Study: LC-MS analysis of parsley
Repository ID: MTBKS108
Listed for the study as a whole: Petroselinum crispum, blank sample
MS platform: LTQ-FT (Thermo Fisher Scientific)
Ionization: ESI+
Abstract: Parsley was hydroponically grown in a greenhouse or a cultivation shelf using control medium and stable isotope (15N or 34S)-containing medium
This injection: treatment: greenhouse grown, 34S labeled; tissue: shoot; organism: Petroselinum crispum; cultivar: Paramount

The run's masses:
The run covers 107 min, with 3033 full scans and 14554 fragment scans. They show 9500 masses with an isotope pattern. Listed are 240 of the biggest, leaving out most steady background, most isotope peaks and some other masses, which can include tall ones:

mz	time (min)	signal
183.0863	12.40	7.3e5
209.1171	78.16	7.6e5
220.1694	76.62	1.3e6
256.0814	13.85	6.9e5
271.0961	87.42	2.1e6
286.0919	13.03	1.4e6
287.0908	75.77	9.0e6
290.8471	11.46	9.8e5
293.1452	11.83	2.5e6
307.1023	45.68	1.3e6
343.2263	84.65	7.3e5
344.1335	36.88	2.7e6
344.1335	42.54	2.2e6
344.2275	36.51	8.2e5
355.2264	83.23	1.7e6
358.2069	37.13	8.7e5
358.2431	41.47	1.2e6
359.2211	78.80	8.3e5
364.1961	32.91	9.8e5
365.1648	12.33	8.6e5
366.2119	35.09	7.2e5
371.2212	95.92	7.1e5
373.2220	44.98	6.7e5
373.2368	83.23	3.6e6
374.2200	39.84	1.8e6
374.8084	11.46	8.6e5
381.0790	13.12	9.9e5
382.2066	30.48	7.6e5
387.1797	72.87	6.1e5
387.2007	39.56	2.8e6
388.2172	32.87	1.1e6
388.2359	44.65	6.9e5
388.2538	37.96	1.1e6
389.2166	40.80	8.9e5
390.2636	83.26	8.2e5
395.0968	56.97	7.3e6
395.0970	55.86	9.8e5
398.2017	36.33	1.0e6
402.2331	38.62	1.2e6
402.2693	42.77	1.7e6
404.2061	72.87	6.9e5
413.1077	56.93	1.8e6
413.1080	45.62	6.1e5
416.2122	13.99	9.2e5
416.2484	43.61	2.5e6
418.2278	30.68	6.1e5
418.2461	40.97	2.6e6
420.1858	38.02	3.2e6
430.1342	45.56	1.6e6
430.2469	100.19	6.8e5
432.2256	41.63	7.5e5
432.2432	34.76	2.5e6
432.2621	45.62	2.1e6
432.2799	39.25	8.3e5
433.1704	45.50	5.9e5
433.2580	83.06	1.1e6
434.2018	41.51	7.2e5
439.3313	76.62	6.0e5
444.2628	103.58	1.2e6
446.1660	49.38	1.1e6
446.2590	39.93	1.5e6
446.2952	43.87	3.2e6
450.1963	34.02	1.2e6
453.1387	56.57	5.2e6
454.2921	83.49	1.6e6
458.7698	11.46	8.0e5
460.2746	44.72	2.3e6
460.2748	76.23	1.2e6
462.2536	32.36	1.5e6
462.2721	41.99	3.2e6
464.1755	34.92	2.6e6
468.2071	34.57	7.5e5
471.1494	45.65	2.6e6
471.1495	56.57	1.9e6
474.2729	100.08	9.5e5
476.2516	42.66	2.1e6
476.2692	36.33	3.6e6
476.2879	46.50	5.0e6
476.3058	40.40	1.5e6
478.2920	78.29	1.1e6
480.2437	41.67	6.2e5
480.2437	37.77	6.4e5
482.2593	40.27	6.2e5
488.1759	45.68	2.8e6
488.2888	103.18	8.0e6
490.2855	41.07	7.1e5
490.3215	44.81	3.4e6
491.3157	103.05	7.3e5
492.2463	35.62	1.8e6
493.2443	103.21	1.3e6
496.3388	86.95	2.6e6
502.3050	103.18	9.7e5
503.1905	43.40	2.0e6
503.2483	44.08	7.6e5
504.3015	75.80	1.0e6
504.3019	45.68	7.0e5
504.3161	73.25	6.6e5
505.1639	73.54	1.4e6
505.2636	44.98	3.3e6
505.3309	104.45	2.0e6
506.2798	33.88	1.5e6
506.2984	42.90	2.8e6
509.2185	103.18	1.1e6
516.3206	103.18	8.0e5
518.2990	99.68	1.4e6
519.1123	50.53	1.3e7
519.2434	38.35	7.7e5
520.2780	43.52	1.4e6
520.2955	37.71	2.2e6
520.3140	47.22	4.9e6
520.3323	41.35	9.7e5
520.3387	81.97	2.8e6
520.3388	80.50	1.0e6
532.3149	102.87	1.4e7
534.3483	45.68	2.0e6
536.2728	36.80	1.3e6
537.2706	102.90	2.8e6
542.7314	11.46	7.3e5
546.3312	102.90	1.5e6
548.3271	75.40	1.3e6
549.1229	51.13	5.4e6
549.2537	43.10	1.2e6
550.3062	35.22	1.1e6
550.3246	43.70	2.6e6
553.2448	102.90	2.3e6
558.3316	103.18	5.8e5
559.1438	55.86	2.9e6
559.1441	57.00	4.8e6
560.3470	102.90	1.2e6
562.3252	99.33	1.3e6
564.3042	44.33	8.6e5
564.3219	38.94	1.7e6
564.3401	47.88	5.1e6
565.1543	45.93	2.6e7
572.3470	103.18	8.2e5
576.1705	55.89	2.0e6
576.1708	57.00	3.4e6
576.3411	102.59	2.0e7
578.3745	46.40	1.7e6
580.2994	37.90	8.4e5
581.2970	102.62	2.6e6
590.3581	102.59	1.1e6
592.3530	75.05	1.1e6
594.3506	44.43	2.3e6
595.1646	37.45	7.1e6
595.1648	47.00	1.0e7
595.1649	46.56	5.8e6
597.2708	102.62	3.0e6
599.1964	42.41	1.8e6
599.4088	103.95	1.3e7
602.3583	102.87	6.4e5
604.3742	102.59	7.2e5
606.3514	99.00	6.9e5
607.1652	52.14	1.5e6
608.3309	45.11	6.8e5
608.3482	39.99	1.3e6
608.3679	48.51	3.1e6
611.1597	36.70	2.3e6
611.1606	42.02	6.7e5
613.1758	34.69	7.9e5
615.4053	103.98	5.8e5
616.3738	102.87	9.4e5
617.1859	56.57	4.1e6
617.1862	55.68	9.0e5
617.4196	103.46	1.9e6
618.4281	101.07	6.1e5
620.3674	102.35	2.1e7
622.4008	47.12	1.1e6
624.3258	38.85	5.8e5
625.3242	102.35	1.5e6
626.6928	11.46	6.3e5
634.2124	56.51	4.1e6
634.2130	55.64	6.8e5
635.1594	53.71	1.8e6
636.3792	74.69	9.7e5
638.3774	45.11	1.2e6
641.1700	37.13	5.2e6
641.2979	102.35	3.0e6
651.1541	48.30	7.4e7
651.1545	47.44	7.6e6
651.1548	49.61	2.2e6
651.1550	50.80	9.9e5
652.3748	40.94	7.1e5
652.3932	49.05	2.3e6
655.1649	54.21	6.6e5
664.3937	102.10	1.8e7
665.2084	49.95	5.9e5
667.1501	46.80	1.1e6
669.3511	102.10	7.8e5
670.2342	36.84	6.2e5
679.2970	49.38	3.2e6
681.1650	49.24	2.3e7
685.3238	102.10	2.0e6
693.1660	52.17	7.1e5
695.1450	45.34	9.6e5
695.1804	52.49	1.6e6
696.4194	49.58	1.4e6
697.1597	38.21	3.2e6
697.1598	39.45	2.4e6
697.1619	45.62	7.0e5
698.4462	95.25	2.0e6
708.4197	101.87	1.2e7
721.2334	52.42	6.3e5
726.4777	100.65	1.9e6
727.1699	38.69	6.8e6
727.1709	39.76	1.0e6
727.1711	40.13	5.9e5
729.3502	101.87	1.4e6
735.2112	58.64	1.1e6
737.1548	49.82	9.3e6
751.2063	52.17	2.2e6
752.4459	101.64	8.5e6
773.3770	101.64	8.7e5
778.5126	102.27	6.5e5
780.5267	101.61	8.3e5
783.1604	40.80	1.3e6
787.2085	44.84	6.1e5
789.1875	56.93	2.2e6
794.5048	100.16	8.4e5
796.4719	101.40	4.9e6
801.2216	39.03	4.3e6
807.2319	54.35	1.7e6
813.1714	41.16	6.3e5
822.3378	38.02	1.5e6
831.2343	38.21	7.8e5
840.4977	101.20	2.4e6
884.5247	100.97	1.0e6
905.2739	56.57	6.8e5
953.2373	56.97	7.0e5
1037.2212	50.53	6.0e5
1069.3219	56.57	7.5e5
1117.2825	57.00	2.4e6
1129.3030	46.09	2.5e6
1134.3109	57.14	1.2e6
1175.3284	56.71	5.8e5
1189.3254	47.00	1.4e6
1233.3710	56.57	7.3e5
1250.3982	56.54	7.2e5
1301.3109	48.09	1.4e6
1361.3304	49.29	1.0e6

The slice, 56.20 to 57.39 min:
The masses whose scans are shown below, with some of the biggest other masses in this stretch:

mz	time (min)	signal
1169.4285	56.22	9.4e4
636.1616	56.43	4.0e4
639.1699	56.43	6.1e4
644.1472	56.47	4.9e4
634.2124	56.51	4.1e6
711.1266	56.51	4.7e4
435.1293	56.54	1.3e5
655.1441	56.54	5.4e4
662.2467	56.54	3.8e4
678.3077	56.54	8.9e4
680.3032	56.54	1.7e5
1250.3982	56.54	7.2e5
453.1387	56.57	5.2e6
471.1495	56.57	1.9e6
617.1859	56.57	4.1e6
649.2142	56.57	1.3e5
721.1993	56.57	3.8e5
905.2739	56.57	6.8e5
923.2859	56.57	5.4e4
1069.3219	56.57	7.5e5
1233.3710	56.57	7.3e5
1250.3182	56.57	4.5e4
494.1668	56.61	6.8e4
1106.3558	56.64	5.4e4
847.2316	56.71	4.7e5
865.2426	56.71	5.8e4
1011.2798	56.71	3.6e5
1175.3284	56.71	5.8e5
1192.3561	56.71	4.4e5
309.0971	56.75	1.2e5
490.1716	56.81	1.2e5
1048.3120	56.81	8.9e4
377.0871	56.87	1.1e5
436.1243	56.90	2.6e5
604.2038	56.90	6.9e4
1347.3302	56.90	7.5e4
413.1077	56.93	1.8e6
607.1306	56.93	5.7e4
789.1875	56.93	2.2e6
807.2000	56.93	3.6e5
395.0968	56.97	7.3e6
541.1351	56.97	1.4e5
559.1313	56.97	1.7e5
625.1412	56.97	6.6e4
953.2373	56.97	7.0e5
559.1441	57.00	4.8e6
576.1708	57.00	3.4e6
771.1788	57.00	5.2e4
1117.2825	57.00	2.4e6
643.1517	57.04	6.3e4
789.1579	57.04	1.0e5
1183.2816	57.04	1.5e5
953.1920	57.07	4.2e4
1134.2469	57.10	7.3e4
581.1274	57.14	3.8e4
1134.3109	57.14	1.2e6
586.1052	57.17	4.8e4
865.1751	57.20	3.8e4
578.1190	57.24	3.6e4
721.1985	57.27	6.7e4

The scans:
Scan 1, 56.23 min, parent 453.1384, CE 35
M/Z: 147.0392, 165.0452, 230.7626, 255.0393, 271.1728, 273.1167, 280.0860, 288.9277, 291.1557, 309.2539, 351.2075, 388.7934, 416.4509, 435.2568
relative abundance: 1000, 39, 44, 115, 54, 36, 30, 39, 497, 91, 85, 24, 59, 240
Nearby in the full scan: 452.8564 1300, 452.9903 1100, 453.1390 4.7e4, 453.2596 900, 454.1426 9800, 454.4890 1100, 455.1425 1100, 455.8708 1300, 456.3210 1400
The ion is C21H25O11+. This scan alone may not settle the call. Some main peaks are unassigned, so the spectrum may be mixed.

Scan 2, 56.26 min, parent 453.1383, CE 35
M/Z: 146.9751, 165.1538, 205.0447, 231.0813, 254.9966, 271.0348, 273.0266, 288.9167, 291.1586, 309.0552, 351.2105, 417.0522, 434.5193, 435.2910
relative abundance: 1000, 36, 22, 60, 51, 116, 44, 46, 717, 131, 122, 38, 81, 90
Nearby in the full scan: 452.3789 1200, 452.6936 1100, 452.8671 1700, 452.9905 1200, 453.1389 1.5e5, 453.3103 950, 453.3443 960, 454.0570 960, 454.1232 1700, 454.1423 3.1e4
The ion is C21H25O11+. This scan alone may not settle the call. Some main peaks are unassigned, so the spectrum may be mixed.

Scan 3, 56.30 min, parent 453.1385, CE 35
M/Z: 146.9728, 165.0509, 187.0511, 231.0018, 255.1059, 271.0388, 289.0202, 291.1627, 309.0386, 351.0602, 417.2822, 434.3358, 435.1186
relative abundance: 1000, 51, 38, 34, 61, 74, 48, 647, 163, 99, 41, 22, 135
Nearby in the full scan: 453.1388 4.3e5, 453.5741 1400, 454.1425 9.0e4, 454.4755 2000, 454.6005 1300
The ion is C21H25O11+. This scan alone may not settle the call. Some main peaks are unassigned, so the spectrum may be mixed.

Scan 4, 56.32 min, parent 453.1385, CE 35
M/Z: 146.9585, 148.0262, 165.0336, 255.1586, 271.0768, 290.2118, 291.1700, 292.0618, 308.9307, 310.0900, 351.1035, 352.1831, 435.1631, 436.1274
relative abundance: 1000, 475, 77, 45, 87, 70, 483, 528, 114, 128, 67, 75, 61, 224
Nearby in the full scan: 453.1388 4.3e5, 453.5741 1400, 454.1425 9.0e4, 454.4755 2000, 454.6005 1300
The ion is C21H25O11+. This scan alone may not settle the call. Some main peaks are unassigned, so the spectrum may be mixed.

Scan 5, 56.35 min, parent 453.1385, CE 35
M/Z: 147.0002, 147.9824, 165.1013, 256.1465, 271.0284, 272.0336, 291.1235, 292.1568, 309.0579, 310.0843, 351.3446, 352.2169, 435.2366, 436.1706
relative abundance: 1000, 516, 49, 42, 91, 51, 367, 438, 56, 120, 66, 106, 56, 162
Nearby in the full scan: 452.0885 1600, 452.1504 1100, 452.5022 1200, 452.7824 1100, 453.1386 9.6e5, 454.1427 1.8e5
Tentative composition C21H25O11+. This scan alone may not settle the call. Some main peaks are unassigned, so the spectrum may be mixed.

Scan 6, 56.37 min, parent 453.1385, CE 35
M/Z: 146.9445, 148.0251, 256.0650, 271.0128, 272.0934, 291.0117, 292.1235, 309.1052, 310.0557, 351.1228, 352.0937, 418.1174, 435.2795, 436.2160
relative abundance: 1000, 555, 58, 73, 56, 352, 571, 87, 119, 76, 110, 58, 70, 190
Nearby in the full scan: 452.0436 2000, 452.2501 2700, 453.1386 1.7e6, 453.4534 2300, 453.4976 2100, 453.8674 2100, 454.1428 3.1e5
Tentative composition C21H25O11+. This scan alone may not settle the call. Some main peaks are unassigned, so the spectrum may be mixed.

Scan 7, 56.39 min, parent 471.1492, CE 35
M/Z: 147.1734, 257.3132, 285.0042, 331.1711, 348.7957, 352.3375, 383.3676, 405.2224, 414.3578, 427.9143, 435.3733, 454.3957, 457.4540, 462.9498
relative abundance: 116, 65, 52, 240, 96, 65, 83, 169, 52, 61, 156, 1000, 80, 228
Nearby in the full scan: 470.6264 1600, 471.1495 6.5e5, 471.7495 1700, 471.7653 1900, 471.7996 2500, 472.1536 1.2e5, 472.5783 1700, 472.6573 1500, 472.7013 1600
Tentative composition C21H27O12+. Another ion of the same compound would help confirm this. Some main peaks are unassigned, so the spectrum may be mixed.

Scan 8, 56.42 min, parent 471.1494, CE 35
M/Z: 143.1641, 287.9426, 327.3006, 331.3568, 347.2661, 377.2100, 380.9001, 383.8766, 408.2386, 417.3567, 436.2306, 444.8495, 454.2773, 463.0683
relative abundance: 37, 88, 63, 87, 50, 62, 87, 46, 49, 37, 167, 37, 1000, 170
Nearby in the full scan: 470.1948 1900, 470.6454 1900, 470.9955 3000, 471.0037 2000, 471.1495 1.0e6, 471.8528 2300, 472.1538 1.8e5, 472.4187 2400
Tentative composition C21H27O12+. Another ion of the same compound would help confirm this. Some main peaks are unassigned, so the spectrum may be mixed.

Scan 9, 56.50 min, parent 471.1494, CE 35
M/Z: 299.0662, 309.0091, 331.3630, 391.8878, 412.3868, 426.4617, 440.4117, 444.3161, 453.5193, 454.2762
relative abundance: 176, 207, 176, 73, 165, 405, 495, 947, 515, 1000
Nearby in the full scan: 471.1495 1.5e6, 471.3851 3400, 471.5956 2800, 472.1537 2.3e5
Tentative composition C21H27O12+. Another ion of the same compound would help confirm this. Some main peaks are unassigned, so the spectrum may be mixed.

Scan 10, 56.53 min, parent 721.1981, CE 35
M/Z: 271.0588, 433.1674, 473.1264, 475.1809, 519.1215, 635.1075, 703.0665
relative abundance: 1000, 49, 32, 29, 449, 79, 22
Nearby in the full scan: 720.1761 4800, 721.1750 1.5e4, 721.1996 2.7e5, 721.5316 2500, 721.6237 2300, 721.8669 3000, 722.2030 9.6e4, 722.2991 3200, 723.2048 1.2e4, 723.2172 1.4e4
Candidate ion formulas, none certain: C34H33N4O14+, score 0.11.

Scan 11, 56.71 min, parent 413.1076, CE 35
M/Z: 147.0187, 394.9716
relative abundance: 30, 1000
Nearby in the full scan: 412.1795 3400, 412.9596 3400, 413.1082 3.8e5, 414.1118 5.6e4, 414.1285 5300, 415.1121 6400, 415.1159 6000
Tentative composition C18H21O11+. Another ion of the same compound would help confirm this. Some main peaks are unassigned, so the spectrum may be mixed.

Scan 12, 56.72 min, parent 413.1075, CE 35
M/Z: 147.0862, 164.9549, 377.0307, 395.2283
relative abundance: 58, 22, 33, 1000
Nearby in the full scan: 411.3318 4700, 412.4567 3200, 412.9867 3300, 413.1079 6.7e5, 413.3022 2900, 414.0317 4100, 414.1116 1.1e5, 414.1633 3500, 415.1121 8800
Tentative composition C18H21O11+. Another ion of the same compound would help confirm this. Some main peaks are unassigned, so the spectrum may be mixed.

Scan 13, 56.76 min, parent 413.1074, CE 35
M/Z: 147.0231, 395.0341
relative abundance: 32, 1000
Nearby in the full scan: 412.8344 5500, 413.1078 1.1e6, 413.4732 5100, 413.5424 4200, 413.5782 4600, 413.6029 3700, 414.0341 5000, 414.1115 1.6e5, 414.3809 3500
The ion is C18H21O11+. Another ion of the same compound would help confirm this. Some main peaks are unassigned, so the spectrum may be mixed.

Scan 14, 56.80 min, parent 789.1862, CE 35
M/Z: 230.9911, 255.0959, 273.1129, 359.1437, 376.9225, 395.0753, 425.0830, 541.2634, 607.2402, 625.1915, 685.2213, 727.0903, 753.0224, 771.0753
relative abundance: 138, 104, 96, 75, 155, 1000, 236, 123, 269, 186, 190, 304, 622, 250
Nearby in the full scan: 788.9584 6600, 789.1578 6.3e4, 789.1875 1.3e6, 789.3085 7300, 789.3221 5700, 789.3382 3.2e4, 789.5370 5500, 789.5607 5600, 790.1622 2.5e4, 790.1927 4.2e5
Tentative composition C36H37O20+. Some main peaks are unassigned, so the spectrum may be mixed.

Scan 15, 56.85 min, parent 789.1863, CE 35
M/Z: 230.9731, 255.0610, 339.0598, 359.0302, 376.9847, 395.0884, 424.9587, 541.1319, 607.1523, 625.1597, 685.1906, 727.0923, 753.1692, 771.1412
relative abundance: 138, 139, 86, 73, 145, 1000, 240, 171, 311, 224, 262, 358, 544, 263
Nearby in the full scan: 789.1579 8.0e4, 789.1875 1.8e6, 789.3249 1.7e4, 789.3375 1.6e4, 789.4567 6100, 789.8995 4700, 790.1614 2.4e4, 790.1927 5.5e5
Tentative composition C36H37O20+. This scan alone may not settle the call.

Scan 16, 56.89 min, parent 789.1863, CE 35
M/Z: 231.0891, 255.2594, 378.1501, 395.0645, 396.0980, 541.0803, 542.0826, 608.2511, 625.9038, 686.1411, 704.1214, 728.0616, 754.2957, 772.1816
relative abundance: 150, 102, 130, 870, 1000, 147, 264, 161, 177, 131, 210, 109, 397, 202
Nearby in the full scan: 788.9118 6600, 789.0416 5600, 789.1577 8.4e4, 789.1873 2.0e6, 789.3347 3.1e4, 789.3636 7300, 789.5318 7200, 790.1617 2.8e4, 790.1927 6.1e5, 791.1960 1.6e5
Tentative composition C36H37O20+. This scan alone may not settle the call.

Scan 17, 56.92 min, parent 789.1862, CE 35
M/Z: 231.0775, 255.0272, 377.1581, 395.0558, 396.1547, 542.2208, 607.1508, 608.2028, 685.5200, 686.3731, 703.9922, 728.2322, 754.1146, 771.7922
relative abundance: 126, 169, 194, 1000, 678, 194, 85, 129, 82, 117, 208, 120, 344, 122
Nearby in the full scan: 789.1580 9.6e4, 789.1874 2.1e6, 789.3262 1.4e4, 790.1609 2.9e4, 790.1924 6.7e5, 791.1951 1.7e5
Tentative composition C36H37O20+. This scan alone may not settle the call.

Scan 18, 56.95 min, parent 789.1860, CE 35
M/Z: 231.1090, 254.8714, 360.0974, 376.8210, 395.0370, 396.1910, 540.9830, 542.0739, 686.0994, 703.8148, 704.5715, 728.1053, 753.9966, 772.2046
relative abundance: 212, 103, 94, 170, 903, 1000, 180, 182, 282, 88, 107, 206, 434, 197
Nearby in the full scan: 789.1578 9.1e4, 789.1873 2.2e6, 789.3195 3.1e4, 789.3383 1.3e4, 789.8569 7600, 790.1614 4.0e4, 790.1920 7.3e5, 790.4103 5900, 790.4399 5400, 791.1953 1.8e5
Tentative composition C36H37O20+. This scan alone may not settle the call.

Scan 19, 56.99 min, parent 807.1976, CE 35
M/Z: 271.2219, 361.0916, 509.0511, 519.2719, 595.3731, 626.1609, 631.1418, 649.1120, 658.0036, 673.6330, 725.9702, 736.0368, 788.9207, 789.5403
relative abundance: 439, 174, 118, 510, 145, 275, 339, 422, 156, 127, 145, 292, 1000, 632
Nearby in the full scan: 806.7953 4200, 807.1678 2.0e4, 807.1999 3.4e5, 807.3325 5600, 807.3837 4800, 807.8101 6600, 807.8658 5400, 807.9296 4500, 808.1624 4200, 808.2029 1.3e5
Tentative composition C36H39O21+. Another ion of the same compound would help confirm this. Some main peaks are unassigned, so the spectrum may be mixed.

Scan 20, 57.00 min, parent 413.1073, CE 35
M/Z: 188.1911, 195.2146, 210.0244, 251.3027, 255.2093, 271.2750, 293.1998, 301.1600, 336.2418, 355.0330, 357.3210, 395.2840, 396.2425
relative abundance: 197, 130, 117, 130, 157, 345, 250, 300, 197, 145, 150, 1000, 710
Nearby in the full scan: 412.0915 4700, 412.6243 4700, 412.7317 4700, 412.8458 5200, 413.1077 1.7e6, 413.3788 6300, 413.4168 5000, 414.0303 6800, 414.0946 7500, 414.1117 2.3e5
The ion is C18H21O11+. Another ion of the same compound would help confirm this. Some main peaks are unassigned, so the spectrum may be mixed.

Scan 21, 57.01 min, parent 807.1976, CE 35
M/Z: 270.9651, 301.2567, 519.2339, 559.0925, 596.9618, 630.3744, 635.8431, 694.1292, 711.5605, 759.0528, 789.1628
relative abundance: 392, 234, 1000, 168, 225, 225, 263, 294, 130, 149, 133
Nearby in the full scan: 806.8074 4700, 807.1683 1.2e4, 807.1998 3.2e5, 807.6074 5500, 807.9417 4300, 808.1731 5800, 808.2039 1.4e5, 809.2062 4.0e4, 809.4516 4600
Tentative composition C36H39O21+. Another ion of the same compound would help confirm this. Some main peaks are unassigned, so the spectrum may be mixed.

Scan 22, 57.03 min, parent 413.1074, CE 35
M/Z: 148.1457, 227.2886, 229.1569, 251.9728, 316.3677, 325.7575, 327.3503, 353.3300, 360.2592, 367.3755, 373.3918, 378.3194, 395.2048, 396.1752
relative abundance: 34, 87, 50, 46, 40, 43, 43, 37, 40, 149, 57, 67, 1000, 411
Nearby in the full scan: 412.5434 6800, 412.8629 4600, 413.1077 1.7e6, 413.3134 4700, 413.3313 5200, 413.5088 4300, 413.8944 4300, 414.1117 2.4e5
The ion is C18H21O11+. Another ion of the same compound would help confirm this. Some main peaks are unassigned, so the spectrum may be mixed.

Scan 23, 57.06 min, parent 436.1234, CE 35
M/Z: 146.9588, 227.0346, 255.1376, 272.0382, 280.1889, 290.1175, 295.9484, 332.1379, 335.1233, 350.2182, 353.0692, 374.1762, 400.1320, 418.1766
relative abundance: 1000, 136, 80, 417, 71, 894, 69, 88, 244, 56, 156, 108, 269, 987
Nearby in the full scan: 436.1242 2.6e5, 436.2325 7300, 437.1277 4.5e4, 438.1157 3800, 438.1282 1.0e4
The ion is C20H22NO10+. Another ion of the same compound would help confirm this. Some main peaks are unassigned, so the spectrum may be mixed.

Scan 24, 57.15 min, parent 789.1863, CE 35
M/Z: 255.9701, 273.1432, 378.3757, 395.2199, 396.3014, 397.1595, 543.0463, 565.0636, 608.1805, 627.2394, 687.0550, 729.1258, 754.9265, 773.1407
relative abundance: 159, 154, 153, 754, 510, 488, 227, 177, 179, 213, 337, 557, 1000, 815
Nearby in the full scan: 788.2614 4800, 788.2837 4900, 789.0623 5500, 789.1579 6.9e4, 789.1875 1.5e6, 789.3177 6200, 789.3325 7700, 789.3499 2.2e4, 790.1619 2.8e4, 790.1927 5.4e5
Tentative composition C36H37O20+. This scan alone may not settle the call. Some main peaks are unassigned, so the spectrum may be mixed.

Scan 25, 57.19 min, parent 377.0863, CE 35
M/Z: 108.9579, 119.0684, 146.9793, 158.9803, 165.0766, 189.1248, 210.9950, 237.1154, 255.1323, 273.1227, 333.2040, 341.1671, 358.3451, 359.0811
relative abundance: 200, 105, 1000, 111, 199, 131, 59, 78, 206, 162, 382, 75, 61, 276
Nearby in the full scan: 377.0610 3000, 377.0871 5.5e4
Tentative composition C18H17O9+. Another ion of the same compound would help confirm this. Some main peaks are unassigned, so the spectrum may be mixed.

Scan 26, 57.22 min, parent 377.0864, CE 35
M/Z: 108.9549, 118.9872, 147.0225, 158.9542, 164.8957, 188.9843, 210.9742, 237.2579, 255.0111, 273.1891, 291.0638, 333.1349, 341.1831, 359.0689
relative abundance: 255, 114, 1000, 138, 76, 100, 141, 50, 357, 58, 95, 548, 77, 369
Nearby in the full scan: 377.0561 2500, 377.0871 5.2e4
Tentative composition C18H17O9+. Another ion of the same compound would help confirm this. Some main peaks are unassigned, so the spectrum may be mixed.

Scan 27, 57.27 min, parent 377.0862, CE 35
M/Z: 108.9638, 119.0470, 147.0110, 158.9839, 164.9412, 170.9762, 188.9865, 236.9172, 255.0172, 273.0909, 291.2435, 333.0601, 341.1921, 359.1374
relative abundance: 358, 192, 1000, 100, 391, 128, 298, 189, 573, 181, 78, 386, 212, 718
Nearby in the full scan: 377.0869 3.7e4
Tentative composition C18H17O9+. Another ion of the same compound would help confirm this. Some main peaks are unassigned, so the spectrum may be mixed.

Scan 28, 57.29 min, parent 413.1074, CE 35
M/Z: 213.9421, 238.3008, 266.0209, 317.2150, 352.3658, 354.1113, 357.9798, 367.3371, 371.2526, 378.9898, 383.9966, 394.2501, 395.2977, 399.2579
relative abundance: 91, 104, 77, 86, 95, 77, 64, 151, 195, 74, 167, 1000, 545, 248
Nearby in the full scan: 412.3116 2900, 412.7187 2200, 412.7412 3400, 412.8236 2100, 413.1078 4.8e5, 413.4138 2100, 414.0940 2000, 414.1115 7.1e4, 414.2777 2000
Tentative composition C18H21O11+. Another ion of the same compound would help confirm this. Some main peaks are unassigned, so the spectrum may be mixed.

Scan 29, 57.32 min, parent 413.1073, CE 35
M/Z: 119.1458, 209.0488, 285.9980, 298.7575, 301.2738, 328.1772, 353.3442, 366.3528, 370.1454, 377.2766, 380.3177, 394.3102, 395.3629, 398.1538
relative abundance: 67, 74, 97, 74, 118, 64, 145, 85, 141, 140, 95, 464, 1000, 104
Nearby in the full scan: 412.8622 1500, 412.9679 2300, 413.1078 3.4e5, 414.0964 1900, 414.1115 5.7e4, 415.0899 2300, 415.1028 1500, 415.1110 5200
Tentative composition C18H21O11+. Another ion of the same compound would help confirm this. Some main peaks are unassigned, so the spectrum may be mixed.

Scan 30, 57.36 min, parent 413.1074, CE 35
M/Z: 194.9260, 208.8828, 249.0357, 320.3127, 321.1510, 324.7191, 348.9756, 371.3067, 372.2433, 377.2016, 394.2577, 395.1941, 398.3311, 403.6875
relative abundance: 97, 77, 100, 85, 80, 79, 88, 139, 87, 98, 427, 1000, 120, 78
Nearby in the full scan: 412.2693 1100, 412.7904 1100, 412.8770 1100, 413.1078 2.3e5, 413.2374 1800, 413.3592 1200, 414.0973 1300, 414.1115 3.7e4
Tentative composition C18H21O11+. Another ion of the same compound would help confirm this. Some main peaks are unassigned, so the spectrum may be mixed.

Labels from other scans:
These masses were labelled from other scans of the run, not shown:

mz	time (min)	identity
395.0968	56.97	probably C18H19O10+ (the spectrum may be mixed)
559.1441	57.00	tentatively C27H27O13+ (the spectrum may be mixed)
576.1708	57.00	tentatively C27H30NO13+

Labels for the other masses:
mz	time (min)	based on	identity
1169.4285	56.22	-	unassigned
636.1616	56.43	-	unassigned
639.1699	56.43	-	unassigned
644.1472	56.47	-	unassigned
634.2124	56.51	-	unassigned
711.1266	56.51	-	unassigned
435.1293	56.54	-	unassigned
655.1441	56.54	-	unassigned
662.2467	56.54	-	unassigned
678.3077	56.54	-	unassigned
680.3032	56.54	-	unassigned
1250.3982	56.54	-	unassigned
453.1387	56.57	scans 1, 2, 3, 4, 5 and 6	probably C21H25O11+ (the spectrum may be mixed)
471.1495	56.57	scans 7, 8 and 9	tentatively C21H27O12+ (the spectrum may be mixed)
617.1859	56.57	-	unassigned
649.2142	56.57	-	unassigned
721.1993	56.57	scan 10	unassigned
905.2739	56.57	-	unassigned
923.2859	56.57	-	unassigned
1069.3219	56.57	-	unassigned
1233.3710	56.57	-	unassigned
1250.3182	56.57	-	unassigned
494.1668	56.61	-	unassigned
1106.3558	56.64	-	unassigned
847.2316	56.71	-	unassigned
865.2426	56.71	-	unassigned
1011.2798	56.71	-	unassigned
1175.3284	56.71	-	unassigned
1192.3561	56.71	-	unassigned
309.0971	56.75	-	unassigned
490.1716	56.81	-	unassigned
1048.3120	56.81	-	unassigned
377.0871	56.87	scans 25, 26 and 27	tentatively C18H17O9+ (the spectrum may be mixed)
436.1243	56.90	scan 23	probably C20H22NO10+ (the spectrum may be mixed)
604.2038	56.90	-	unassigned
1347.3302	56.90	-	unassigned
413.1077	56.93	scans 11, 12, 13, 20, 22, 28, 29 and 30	tentatively C18H21O11+ (the spectrum may be mixed)
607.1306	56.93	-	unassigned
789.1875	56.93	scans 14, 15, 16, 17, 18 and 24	tentatively C36H37O20+ (the spectrum may be mixed)
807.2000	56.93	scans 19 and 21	tentatively C36H39O21+ (the spectrum may be mixed)
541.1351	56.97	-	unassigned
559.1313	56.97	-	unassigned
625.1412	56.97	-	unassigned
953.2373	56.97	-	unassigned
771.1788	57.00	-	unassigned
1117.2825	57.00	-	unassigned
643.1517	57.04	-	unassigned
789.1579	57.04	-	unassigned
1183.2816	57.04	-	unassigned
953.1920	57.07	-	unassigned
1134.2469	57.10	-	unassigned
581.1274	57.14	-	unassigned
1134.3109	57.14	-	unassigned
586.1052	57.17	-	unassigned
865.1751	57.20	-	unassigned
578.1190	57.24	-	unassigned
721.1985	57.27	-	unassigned